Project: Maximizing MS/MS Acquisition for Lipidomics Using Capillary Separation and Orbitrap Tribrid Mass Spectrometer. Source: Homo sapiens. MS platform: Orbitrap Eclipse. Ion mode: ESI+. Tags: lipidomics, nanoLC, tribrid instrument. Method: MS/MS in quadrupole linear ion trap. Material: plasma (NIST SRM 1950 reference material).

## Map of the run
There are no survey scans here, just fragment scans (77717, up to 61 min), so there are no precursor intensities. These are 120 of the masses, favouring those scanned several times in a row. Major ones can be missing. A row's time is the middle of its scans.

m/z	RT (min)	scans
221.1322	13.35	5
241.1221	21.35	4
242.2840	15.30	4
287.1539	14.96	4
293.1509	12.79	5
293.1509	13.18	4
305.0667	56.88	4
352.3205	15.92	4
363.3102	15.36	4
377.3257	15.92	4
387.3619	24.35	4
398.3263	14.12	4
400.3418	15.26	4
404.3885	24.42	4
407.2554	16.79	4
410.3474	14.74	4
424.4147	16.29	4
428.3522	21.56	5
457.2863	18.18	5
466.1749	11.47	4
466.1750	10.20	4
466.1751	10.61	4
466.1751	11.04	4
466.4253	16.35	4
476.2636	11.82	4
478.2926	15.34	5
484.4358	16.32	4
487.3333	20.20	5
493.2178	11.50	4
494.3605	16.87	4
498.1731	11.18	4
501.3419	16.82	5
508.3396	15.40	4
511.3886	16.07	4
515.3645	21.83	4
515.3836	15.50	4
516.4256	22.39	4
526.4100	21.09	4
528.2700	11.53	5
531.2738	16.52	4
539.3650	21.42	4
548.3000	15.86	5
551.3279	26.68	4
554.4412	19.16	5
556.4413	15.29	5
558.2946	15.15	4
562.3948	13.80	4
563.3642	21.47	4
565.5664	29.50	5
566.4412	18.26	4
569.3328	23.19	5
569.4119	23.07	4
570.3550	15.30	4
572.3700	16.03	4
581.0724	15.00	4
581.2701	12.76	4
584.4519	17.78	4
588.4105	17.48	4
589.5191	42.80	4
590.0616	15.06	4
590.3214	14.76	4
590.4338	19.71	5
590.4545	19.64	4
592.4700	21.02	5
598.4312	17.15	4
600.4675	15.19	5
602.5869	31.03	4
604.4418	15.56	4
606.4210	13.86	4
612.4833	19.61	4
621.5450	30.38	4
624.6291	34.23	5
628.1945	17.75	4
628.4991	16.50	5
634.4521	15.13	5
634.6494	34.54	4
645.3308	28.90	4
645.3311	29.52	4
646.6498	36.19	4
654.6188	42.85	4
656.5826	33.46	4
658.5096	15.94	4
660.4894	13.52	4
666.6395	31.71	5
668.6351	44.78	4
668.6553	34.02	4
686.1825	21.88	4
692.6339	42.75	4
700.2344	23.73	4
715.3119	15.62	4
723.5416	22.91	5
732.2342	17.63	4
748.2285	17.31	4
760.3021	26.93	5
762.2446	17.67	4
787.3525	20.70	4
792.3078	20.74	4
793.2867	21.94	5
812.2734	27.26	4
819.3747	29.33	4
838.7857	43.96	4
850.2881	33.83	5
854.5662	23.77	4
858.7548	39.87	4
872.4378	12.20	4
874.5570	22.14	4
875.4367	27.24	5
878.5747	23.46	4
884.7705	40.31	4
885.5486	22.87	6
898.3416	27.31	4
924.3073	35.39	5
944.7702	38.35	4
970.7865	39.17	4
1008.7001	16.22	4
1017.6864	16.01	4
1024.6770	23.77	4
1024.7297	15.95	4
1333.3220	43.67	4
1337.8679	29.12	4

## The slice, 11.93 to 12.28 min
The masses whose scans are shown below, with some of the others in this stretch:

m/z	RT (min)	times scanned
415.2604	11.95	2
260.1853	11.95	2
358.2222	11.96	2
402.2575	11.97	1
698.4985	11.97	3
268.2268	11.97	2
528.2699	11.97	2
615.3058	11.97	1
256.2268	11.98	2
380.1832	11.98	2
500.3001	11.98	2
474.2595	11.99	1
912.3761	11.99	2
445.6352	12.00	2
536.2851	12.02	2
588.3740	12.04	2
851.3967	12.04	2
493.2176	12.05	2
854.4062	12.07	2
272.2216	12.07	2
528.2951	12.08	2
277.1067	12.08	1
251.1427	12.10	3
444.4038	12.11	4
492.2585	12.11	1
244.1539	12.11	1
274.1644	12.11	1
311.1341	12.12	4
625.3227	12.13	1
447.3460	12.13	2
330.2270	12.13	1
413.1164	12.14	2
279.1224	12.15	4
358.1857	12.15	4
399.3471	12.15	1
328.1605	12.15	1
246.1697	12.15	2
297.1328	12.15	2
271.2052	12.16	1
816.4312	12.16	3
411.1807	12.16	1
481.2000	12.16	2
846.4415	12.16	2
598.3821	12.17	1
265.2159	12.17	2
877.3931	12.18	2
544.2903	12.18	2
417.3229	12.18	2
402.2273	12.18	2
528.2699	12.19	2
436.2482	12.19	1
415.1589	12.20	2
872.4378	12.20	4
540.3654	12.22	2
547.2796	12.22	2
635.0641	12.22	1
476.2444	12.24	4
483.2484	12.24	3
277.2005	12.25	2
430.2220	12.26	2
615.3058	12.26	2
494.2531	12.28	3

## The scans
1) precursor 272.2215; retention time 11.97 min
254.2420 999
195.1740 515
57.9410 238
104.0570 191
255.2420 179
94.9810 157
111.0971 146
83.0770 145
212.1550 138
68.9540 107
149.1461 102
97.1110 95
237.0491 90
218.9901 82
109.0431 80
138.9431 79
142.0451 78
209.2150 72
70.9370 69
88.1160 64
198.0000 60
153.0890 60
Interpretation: Tentative composition C15H30NO3+.

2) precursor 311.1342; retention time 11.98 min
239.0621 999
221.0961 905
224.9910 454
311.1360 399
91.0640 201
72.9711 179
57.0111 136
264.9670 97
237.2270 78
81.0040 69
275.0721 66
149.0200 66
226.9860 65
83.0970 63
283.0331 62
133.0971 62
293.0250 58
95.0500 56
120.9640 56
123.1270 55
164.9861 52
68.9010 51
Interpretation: Reads as siloxane background ion. This scan alone may not settle the call. Confidence 0.93.

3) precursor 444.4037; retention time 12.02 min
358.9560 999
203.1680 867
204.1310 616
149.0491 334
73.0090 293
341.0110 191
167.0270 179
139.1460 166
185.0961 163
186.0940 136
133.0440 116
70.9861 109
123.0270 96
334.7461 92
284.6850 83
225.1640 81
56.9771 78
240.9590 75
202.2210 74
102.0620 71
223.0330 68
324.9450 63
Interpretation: Tentative composition C26H54NO4+. This scan alone may not settle the call. Some main peaks are unassigned, so the spectrum may be mixed.

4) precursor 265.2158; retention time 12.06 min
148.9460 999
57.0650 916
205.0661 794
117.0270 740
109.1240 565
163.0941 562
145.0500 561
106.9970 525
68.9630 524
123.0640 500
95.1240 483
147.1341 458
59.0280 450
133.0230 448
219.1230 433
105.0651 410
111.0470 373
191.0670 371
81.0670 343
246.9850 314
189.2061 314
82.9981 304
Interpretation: Unassigned.

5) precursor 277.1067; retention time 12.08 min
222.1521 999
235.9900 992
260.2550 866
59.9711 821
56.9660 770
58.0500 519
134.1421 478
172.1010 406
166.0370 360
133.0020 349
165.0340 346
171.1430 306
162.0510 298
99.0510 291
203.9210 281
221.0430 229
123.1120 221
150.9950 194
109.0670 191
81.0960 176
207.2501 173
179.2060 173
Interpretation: Tentative composition C15H17O5+. This scan alone may not settle the call. Some main peaks are unassigned, so the spectrum may be mixed.

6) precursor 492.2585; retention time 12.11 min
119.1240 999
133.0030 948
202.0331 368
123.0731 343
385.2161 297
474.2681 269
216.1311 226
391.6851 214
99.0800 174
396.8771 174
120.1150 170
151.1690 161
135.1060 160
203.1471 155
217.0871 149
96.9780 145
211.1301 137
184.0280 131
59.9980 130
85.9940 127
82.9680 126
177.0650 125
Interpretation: No annotation.

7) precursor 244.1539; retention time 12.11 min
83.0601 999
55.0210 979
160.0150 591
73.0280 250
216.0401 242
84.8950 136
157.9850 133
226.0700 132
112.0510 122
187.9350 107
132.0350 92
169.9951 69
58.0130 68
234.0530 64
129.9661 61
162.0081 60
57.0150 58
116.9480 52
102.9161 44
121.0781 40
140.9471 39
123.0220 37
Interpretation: No confident match or formula.

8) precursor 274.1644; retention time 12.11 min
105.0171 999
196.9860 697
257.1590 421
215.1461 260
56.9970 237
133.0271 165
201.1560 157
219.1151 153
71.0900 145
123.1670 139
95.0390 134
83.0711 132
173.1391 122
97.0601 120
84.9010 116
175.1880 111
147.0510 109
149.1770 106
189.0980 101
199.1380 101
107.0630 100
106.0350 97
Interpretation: Unknown.

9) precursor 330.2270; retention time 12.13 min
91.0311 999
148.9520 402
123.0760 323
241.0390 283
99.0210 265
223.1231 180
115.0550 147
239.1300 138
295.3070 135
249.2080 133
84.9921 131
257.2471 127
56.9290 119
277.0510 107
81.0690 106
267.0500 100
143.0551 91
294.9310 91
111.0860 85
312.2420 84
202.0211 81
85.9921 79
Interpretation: Tentative composition C17H32NO5+. Some main peaks are unassigned, so the spectrum may be mixed.

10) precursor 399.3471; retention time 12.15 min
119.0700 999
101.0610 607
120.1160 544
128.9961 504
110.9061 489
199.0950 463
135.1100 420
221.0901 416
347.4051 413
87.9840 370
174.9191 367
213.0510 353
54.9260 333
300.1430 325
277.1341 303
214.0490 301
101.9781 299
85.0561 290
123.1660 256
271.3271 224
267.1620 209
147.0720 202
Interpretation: Ion C24H47O4+, likely [M+H]+ of C24H46O4; structure open. Some main peaks are unassigned, so the spectrum may be mixed.

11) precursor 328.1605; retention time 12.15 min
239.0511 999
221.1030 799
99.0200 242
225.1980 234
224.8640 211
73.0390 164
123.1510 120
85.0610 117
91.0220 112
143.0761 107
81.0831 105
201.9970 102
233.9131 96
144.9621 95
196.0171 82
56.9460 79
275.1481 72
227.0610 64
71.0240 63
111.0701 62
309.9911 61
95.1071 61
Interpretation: No confident match or formula.

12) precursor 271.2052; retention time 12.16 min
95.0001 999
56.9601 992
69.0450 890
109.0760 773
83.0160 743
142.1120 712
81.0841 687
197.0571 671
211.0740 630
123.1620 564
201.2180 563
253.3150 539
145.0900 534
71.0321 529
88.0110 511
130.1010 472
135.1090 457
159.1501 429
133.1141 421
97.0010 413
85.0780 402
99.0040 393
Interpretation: No confident match or formula.

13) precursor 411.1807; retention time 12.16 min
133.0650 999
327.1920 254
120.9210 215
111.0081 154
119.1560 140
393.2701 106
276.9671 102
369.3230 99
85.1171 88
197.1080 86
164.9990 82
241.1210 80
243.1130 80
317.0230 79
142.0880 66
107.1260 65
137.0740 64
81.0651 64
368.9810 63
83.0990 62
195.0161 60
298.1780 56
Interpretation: Tentative composition C24H27O6+. Confidence 0.50.
Peaks: 241.1210 C16H17O2+ | 133.0650 C9H9O+ | 111.0081 C5H3O3+

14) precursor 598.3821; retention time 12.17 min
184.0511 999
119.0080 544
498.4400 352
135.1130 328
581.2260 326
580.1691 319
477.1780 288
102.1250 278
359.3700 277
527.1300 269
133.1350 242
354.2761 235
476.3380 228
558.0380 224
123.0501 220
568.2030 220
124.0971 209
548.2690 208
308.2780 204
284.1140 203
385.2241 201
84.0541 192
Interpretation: Not annotated.

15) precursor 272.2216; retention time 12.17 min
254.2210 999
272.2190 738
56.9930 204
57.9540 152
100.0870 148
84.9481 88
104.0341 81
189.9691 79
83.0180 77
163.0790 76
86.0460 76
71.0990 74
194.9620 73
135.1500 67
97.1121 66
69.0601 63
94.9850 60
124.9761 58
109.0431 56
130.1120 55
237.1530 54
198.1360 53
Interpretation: Unknown.

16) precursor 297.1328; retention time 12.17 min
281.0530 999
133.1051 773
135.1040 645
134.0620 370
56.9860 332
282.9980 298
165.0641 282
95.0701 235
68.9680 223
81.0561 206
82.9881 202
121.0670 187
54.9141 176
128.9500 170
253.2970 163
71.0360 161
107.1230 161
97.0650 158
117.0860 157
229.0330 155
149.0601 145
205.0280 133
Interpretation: Unknown.

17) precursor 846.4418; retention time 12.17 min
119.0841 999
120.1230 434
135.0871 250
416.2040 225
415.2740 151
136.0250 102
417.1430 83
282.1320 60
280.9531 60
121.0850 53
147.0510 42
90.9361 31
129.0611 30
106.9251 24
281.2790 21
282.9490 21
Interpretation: Tentative composition C48H64NO12+. Another ion of the same compound would help confirm this.

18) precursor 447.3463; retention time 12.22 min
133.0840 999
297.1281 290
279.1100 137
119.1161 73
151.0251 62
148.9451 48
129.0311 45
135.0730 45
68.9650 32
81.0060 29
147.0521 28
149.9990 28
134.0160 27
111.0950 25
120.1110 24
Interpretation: Tentative composition C28H47O4+. This scan alone may not settle the call. Some main peaks are unassigned, so the spectrum may be mixed.

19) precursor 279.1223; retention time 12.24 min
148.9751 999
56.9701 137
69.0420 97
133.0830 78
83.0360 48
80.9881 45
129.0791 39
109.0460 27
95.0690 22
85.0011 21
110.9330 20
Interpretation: The ion is C15H19O5+. This scan alone may not settle the call. Some main peaks are unassigned, so the spectrum may be mixed.

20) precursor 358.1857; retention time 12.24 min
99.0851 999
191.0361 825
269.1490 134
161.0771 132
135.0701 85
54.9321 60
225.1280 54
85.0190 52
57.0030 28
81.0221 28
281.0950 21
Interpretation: Tentative composition C17H28NO7+. This scan alone may not settle the call. Some main peaks are unassigned, so the spectrum may be mixed.

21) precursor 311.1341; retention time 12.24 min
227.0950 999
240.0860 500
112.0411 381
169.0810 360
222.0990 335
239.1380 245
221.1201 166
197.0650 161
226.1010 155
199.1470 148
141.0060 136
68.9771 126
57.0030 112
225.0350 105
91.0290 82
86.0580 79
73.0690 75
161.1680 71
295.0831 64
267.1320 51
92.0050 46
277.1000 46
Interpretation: Reads as siloxane background ion. This scan alone may not settle the call. Confidence 0.93.

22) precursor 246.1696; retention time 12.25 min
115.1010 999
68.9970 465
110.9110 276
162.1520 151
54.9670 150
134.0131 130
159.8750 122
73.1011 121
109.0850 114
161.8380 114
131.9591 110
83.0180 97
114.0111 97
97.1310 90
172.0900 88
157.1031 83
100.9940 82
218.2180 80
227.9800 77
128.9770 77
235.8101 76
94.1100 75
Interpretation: Tentative composition C12H24NO4+. This scan alone may not settle the call. Some main peaks are unassigned, so the spectrum may be mixed.

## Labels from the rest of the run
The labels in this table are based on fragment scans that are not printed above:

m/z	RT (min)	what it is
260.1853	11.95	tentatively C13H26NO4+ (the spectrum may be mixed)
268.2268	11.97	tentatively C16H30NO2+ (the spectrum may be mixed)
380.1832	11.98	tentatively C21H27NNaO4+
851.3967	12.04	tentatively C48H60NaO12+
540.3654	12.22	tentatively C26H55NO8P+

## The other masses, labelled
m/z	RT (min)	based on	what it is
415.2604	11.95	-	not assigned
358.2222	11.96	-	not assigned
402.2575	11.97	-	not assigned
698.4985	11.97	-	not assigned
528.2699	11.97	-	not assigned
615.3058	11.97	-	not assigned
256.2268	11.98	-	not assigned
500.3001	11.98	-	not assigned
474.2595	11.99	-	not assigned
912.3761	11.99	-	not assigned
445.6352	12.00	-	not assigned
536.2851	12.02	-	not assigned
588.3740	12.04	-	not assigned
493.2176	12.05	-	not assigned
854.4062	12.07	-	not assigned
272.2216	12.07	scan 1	tentatively C15H30NO3+
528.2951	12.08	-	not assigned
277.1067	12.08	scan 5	tentatively C15H17O5+ (the spectrum may be mixed)
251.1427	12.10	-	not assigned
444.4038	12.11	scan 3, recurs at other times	tentatively C26H54NO4+ (the spectrum may be mixed) (perhaps background, or a peak's tail)
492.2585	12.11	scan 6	not assigned
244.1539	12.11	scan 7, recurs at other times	not assigned (perhaps background, or a peak's tail)
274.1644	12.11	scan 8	not assigned
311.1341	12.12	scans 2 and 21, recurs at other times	probably a siloxane background ion (perhaps background, or a peak's tail)
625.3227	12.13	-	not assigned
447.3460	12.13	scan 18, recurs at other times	tentatively C28H47O4+ (the spectrum may be mixed) (perhaps background, or a peak's tail)
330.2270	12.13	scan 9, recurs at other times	tentatively C17H32NO5+ (the spectrum may be mixed) (perhaps background, or a peak's tail)
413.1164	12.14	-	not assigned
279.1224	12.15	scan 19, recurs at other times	probably C15H19O5+ (the spectrum may be mixed) (perhaps background, or a peak's tail)
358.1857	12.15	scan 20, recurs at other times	tentatively C17H28NO7+ (the spectrum may be mixed) (perhaps background, or a peak's tail)
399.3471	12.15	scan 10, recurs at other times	probably C24H46O4 [M+H]+ (the spectrum may be mixed) (perhaps background, or a peak's tail)
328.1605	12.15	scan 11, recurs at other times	not assigned (perhaps background, or a peak's tail)
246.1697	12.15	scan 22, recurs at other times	tentatively C12H24NO4+ (the spectrum may be mixed) (perhaps background, or a peak's tail)
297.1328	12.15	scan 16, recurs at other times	not assigned (perhaps background, or a peak's tail)
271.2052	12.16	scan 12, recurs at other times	not assigned (perhaps background, or a peak's tail)
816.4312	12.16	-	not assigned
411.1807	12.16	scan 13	tentatively C24H27O6+
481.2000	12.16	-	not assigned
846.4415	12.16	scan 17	tentatively C48H64NO12+
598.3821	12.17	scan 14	not assigned
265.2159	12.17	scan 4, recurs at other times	not assigned (perhaps background, or a peak's tail)
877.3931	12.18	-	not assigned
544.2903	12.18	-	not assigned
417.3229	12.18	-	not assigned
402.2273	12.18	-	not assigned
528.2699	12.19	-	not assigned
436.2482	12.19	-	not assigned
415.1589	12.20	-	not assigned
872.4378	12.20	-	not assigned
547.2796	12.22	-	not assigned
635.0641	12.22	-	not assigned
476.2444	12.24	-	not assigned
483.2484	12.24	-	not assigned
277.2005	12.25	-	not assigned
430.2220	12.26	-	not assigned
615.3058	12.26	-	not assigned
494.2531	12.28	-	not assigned